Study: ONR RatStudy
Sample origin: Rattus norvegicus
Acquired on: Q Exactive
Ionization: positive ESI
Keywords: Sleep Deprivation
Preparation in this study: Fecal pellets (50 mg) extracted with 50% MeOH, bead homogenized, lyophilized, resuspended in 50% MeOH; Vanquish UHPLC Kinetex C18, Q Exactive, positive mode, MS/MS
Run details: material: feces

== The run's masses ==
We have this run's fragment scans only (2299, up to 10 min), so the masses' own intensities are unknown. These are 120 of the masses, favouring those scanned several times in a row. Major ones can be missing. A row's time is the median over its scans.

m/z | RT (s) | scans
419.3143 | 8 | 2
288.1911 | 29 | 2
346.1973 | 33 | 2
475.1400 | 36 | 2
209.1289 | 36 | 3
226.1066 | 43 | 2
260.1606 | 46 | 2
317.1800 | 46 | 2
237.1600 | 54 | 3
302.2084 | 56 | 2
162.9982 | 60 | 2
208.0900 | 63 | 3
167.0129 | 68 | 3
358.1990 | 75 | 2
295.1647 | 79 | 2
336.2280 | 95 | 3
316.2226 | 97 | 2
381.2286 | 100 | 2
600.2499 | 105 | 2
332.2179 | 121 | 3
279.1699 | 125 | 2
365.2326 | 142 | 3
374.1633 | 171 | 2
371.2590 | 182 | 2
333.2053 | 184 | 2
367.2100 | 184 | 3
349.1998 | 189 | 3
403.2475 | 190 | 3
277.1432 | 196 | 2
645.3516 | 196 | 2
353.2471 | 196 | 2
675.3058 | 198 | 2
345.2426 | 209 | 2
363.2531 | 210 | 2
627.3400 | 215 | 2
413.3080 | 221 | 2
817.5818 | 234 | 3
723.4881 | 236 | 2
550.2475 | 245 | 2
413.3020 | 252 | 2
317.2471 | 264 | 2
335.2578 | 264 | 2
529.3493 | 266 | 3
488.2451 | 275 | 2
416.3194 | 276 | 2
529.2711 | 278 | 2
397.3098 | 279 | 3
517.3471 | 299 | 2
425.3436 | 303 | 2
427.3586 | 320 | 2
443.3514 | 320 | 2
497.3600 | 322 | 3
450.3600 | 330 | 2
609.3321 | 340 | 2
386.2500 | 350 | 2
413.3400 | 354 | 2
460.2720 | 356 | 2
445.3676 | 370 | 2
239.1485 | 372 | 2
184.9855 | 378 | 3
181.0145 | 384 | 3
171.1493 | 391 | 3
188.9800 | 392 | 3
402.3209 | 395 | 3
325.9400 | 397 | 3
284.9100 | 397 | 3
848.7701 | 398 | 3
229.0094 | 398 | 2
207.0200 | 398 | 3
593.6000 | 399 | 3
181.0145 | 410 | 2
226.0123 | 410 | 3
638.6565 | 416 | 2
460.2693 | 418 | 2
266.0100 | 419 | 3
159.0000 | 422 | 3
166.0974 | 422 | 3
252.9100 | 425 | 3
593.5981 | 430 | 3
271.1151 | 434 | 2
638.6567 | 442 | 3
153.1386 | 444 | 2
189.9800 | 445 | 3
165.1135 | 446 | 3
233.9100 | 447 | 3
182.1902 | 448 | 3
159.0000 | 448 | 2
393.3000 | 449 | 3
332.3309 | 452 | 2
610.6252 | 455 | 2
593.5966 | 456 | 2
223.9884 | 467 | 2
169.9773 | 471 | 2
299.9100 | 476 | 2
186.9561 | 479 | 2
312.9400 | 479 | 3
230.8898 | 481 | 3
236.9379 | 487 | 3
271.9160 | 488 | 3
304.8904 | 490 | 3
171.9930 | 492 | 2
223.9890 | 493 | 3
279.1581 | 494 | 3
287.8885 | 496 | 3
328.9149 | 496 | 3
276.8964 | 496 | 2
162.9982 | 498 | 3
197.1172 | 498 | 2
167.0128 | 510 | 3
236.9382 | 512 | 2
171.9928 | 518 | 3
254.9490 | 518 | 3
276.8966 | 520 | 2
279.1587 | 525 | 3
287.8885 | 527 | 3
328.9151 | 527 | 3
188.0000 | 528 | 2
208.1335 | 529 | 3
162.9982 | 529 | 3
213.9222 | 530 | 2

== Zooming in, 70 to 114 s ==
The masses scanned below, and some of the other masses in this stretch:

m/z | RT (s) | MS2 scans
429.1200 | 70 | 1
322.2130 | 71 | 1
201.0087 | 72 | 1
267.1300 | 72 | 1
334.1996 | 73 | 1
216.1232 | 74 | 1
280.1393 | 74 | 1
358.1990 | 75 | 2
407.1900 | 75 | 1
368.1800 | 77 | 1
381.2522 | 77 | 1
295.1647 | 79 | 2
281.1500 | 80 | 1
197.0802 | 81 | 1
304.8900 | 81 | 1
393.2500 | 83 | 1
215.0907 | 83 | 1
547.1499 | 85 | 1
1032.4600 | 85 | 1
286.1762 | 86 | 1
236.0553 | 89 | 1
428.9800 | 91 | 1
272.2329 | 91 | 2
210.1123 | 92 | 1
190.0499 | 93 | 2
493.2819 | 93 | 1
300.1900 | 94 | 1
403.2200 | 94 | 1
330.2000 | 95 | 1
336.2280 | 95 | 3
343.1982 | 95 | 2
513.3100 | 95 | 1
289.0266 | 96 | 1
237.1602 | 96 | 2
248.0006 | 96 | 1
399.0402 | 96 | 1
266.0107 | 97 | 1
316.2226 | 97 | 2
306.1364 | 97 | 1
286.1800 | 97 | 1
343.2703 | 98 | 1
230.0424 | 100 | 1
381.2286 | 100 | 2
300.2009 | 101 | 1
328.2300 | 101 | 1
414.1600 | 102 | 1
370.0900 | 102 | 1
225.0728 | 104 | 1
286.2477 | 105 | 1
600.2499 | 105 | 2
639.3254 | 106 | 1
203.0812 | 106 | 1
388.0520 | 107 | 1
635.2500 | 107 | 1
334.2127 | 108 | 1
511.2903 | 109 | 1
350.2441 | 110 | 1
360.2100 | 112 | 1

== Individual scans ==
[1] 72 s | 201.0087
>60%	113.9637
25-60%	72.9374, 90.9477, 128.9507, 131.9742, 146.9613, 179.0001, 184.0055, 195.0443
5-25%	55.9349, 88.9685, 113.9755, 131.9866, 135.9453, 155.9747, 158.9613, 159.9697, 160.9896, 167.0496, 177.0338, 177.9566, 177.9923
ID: Reads as iron adduct ion (FeC7H10N2Na+). (p = 0.96)

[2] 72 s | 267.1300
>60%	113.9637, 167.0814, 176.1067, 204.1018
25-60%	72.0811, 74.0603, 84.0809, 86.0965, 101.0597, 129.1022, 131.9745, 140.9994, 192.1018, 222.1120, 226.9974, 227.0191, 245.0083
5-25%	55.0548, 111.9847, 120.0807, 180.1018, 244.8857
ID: Small ions: 86.0965 C5H12N+, 84.0809 C5H10N+, 74.0603 C3H8NO+, 72.0811 C4H10N+, 55.0548 C4H7+. Often a marker: 86.0965 (leucine or isoleucine immonium), 84.0809 (lysine or pipecolate immonium); isomers are possible.

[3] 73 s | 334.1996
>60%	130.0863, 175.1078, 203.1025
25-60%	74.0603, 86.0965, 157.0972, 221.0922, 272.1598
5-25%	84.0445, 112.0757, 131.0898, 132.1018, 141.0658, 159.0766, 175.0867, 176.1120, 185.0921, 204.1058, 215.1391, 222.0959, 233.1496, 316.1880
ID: [M+H]+ of C14H27N3O6; a weak lead is Thr-Thr-Leu, CC(C)CC(NC(=O)C(NC(=O)C(N)C(C)O)C(C)O)C(=O)O or something close to it. (p = 0.51).
Chance of each structure for C14H27N3O6 [M+H]+:
- Thr-Thr-Leu, CC(C)CC(NC(=O)C(NC(=O)C(N)C(C)O)C(C)O)C(=O)O, p=0.19
- Thr-Thr-Ile, CCC(C)C(NC(=O)C(NC(=O)C(N)C(C)O)C(C)O)C(=O)O, p=0.07
- something else, p=0.74
Peak formulas, by exact mass:
- m/z 74.0603 C3H8NO+
- m/z 84.0445 C4H6NO+
- m/z 86.0965 C5H12N+
- m/z 112.0757 C6H10NO+
- m/z 130.0863 C6H12NO2+
- m/z 132.1018 C6H14NO2+
- m/z 141.0658 C6H9N2O2+
- m/z 157.0972 C7H13N2O2+
- m/z 159.0766 C6H11N2O3+
- m/z 175.0867 C10H11N2O+
- m/z 175.1078 C7H15N2O3+
- m/z 185.0921 C8H13N2O3+
- m/z 203.1025 C8H15N2O4+
- m/z 215.1391 C10H19N2O3+
- m/z 221.0922 C11H13N2O3+
- m/z 233.1496 C10H21N2O4+
- m/z 272.1598 C12H22N3O4+ (loss of C2H6O2)
- m/z 316.1880 C14H26N3O5+ (loss of H2O)

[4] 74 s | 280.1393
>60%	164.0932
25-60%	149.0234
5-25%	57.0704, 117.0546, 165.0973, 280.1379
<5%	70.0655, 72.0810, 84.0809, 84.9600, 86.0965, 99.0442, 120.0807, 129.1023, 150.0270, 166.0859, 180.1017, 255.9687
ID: Ion C12H18N5O3+, likely [M+H]+ of C12H17N5O3; structure open. (p = 0.76). Likely class: Purine nucleosides.
Peak formulas, by exact mass:
- m/z 57.0704 C4H9+
- m/z 86.0965 C5H12N+
- m/z 99.0442 C5H7O2+
- m/z 117.0546 C5H9O3+
- m/z 120.0807 C8H10N+
- m/z 149.0234 C8H5O3+
- m/z 164.0932 C7H10N5+
- m/z 280.1379 C12H18N5O3+ (precursor)

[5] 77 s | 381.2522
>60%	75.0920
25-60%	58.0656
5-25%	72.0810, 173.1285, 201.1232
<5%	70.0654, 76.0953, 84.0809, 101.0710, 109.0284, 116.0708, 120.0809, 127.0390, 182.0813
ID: Small ions: 75.0920 C3H11N2+, 72.0810 C4H10N+, 58.0656 C3H8N+.

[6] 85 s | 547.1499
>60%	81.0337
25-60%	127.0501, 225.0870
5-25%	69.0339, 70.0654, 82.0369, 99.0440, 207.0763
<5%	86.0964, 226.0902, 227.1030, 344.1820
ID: Small ions: 127.0501 C5H7N2O2+, 81.0337 C5H5O+, 70.0654 C4H8N+, 69.0339 C4H5O+.

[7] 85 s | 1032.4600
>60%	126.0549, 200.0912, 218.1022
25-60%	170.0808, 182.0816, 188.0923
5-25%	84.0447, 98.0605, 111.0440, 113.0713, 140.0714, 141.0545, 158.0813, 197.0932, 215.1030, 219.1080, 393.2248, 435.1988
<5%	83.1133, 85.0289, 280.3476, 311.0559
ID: Small ions: 140.0714 C7H10NO2+, 113.0713 C5H9N2O+, 98.0605 C5H8NO+, 84.0447 C4H6NO+.

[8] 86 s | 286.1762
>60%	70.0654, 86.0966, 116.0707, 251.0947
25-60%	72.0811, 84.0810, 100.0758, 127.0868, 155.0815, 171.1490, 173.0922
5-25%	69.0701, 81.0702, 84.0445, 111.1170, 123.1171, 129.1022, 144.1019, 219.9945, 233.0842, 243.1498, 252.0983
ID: Ion C13H24N3O4+, likely [M+H]+ of C13H23N3O4; structure open. (p = 0.88). Likely class: Carboxylic acids and derivatives. A better scan would help confirm this.
Chance of each structure for C13H23N3O4 [M+H]+:
- Gly-Ile-Pro, CCC(C)C(NC(=O)CN)C(=O)N1CCCC1C(=O)O, p=0.31
- something else, p=0.69
Peak formulas, by exact mass:
- m/z 69.0701 C5H9+
- m/z 70.0654 C4H8N+
- m/z 72.0811 C4H10N+
- m/z 81.0702 C6H9+
- m/z 84.0445 C4H6NO+
- m/z 84.0810 C5H10N+
- m/z 86.0966 C5H12N+
- m/z 100.0758 C5H10NO+
- m/z 111.1170 C8H15+
- m/z 116.0707 C5H10NO2+
- m/z 123.1171 C9H15+
- m/z 127.0868 C6H11N2O+
- m/z 129.1022 C6H13N2O+
- m/z 144.1019 C7H14NO2+
- m/z 155.0815 C7H11N2O2+
- m/z 171.1490 C9H19N2O+
- m/z 173.0922 C7H13N2O3+

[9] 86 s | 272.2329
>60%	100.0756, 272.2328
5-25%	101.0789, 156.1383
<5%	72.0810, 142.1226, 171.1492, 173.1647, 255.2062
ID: Ion C14H30N3O2+, likely [M+H]+ of C14H29N3O2; structure open. (p = 0.88).
Peak formulas, by exact mass:
- m/z 100.0756 C5H10NO+
- m/z 156.1383 C9H18NO+
- m/z 255.2062 C14H27N2O2+ (loss of NH3)
- m/z 272.2328 C14H30N3O2+ (precursor)

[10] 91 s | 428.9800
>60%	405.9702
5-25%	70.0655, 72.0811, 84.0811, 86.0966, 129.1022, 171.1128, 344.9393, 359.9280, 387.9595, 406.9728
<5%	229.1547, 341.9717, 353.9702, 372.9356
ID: Likely inorganic or metal-containing ion. (p = 0.80)

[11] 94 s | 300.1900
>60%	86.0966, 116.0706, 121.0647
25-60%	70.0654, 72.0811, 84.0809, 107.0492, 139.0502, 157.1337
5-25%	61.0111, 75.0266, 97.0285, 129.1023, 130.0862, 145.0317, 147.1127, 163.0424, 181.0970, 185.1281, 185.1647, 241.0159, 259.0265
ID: Best ion formula, uncertain: C14H26N3O4+. A better scan would help confirm this. (p = 0.66).
Chance of each structure for C14H25N3O4 [M+H]+:
- Ala-Ile-Pro, CCC(C)C(NC(=O)C(C)N)C(=O)N1CCCC1C(=O)O, p=0.11
- Ile-Ala-Pro, CCC(C)C(N)C(=O)NC(C)C(=O)N1CCCC1C(=O)O, p=0.04
- Leu-Ala-Pro, CC(C)CC(N)C(=O)NC(C)C(=O)N1CCCC1C(=O)O, p=0.03
- something else, p=0.82
Peak formulas, by exact mass:
- m/z 70.0654 C4H8N+
- m/z 72.0811 C4H10N+
- m/z 84.0809 C5H10N+
- m/z 86.0966 C5H12N+
- m/z 97.0285 C5H5O2+
- m/z 107.0492 C7H7O+
- m/z 116.0706 C5H10NO2+
- m/z 121.0647 C8H9O+
- m/z 129.1023 C6H13N2O+
- m/z 130.0862 C6H12NO2+
- m/z 139.0502 C6H7N2O2+
- m/z 147.1127 C6H15N2O2+
- m/z 157.1337 C8H17N2O+
- m/z 181.0970 C9H13N2O2+
- m/z 185.1281 C9H17N2O2+
- m/z 185.1647 C10H21N2O+

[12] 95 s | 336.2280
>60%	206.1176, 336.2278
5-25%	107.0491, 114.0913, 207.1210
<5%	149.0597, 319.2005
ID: Ion C18H30N3O3+, likely [M+H]+ of C18H29N3O3; structure open. (p = 0.99). Likely class: Phenols.
Chance of each structure for C18H29N3O3 [M+H]+:
- CC(=O)NCCCCNCCCNC(=O)CCc1ccc(O)cc1 (in silico), p=0.22
- something else, p=0.78
Peak formulas, by exact mass:
- m/z 107.0491 C7H7O+
- m/z 114.0913 C6H12NO+
- m/z 149.0597 C9H9O2+
- m/z 206.1176 C12H16NO2+
- m/z 336.2278 C18H30N3O3+ (precursor)

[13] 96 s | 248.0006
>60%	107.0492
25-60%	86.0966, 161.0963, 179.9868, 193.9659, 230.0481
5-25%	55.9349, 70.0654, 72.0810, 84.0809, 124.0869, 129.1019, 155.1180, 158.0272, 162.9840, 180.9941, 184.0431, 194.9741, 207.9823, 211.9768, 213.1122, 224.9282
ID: Unknown.

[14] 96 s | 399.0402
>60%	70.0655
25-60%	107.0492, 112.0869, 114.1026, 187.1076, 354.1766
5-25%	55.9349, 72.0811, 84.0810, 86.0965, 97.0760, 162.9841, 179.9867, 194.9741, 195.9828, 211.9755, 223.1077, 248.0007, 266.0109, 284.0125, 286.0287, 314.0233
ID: Small ions: 97.0760 C5H9N2+, 86.0965 C5H12N+, 84.0810 C5H10N+, 72.0811 C4H10N+, 70.0655 C4H8N+. Often a marker: 70.0655 (proline immonium); isomers are possible.

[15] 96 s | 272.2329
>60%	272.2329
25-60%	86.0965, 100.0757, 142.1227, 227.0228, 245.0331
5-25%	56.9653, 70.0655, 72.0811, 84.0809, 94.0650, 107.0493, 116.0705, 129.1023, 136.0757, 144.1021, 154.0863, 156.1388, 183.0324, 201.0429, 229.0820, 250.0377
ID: Best ion formula, uncertain: C14H30N3O2+. (p = 0.53).
Peak formulas, by exact mass:
- m/z 70.0655 C4H8N+
- m/z 72.0811 C4H10N+
- m/z 84.0809 C5H10N+
- m/z 86.0965 C5H12N+
- m/z 94.0650 C6H8N+
- m/z 100.0757 C5H10NO+
- m/z 107.0493 C7H7O+
- m/z 116.0705 C5H10NO2+
- m/z 129.1023 C6H13N2O+
- m/z 136.0757 C8H10NO+
- m/z 142.1227 C8H16NO+
- m/z 144.1021 C7H14NO2+
- m/z 156.1388 C9H18NO+
- m/z 272.2329 C14H30N3O2+ (precursor)

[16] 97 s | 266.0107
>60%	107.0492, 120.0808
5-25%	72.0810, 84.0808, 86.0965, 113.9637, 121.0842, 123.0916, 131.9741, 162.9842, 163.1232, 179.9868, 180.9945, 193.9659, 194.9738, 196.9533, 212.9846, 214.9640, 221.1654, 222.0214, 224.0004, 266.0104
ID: Not annotated.

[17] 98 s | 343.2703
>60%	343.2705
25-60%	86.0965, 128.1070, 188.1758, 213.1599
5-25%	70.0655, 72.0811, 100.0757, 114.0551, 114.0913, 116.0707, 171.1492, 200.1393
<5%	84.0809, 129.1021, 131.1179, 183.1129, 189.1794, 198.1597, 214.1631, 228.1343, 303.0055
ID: Ion C17H35N4O3+, likely [M+H]+ of C17H34N4O3; structure open. (p = 0.76).
Peak formulas, by exact mass:
- m/z 70.0655 C4H8N+
- m/z 72.0811 C4H10N+
- m/z 84.0809 C5H10N+
- m/z 86.0965 C5H12N+
- m/z 100.0757 C5H10NO+
- m/z 114.0551 C5H8NO2+
- m/z 114.0913 C6H12NO+
- m/z 116.0707 C5H10NO2+
- m/z 128.1070 C7H14NO+
- m/z 129.1021 C6H13N2O+
- m/z 131.1179 C6H15N2O+
- m/z 171.1492 C9H19N2O+
- m/z 183.1129 C9H15N2O2+
- m/z 188.1758 C9H22N3O+
- m/z 198.1597 C10H20N3O+
- m/z 200.1393 C9H18N3O2+
- m/z 213.1599 C11H21N2O2+
- m/z 228.1343 C10H18N3O3+
- m/z 343.2705 C17H35N4O3+ (precursor)

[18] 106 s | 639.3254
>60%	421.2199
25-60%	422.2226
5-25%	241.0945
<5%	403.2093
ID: Tentative formulas, best first: C33H48N2NaO9+, score 0.09.

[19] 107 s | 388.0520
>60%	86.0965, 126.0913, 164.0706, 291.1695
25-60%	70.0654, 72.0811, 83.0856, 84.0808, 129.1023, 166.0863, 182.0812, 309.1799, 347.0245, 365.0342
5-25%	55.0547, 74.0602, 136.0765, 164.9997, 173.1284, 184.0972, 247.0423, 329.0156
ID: Small ions: 136.0765 C8H10NO+, 86.0965 C5H12N+, 84.0808 C5H10N+, 83.0856 C6H11+, 74.0602 C3H8NO+, 72.0811 C4H10N+, 70.0654 C4H8N+, 55.0547 C4H7+. Often a marker: 86.0965 (leucine or isoleucine immonium), 84.0808 (lysine or pipecolate immonium), 70.0654 (proline immonium); isomers are possible.

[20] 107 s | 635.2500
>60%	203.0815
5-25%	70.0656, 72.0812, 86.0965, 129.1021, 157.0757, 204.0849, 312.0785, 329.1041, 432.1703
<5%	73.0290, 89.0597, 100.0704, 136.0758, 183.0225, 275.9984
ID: Small ions: 157.0757 C10H9N2+, 86.0965 C5H12N+, 72.0812 C4H10N+, 70.0656 C4H8N+.

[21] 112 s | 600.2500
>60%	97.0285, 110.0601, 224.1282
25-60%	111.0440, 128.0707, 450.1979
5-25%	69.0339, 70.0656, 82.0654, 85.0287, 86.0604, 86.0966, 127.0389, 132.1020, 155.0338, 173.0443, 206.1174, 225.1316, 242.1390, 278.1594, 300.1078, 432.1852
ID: Ion C24H42NO16+, likely [M+H]+ of C24H41NO16; structure open. (p = 0.87). Likely class: Organooxygen compounds.
Peak formulas, by exact mass:
- m/z 69.0339 C4H5O+
- m/z 70.0656 C4H8N+
- m/z 82.0654 C5H8N+
- m/z 85.0287 C4H5O2+
- m/z 86.0604 C4H8NO+
- m/z 86.0966 C5H12N+
- m/z 97.0285 C5H5O2+
- m/z 110.0601 C6H8NO+
- m/z 111.0440 C6H7O2+
- m/z 127.0389 C6H7O3+
- m/z 128.0707 C6H10NO2+
- m/z 132.1020 C6H14NO2+
- m/z 155.0338 C7H7O4+
- m/z 173.0443 C7H9O5+
- m/z 206.1174 C12H16NO2+
- m/z 224.1282 C12H18NO3+
- m/z 242.1390 C12H20NO4+
- m/z 278.1594 C12H24NO6+
- m/z 300.1078 C13H18NO7+
- m/z 432.1852 C19H30NO10+
- m/z 450.1979 C19H32NO11+

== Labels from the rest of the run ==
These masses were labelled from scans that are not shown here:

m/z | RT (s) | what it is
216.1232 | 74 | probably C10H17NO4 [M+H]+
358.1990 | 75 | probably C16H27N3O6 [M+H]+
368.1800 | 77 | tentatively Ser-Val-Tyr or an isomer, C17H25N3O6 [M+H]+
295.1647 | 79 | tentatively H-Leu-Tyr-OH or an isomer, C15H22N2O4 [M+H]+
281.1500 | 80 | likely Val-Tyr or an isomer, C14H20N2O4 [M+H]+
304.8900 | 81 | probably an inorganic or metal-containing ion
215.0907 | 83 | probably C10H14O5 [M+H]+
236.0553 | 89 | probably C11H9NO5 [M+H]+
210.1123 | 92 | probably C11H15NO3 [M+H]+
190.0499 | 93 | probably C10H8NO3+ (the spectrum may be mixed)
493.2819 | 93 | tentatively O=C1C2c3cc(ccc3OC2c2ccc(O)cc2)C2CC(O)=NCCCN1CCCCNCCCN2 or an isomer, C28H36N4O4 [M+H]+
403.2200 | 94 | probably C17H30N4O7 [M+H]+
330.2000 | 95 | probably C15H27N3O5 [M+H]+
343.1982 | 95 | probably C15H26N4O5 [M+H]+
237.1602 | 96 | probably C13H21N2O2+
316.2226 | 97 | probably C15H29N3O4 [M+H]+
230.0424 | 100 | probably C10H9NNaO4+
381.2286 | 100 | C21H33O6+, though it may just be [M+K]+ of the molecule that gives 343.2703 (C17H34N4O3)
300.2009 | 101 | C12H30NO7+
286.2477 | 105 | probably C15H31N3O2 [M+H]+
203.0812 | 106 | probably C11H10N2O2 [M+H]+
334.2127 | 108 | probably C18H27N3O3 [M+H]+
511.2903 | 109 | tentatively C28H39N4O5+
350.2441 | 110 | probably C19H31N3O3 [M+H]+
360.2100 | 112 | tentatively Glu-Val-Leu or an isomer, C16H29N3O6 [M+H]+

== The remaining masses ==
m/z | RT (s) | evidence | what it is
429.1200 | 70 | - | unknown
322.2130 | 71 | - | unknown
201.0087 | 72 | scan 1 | probably an iron adduct ion
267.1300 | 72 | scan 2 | unknown
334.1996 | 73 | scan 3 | tentatively Thr-Thr-Leu or an isomer, C14H27N3O6 [M+H]+
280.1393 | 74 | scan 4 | probably C12H17N5O3 [M+H]+
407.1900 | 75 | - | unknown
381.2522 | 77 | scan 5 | unknown
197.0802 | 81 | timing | probably [M+H-H2O]+ of the molecule that gives 215.0907 (C10H14O5)
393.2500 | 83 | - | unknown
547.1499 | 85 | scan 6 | unknown
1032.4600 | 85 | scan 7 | unknown
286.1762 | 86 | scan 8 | probably C13H23N3O4 [M+H]+
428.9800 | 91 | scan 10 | probably an inorganic or metal-containing ion
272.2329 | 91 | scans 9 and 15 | probably C14H29N3O2 [M+H]+
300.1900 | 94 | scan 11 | tentatively C14H26N3O4+
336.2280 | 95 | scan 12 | probably C18H29N3O3 [M+H]+
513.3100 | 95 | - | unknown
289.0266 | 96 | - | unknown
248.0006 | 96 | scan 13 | unknown
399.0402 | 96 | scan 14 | unknown
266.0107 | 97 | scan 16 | unknown
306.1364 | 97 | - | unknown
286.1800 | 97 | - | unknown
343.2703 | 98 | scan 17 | probably C17H34N4O3 [M+H]+
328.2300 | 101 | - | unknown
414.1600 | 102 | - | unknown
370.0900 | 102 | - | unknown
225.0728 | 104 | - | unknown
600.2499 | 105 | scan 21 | probably C24H41NO16 [M+H]+
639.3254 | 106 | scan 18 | unknown
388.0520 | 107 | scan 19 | unknown
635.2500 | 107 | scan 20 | unknown

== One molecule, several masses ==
- At 83 s, 2 masses probably come from one molecule, C10H14O5: 215.0907 [M+H]+ and 197.0802 [M+H-H2O]+.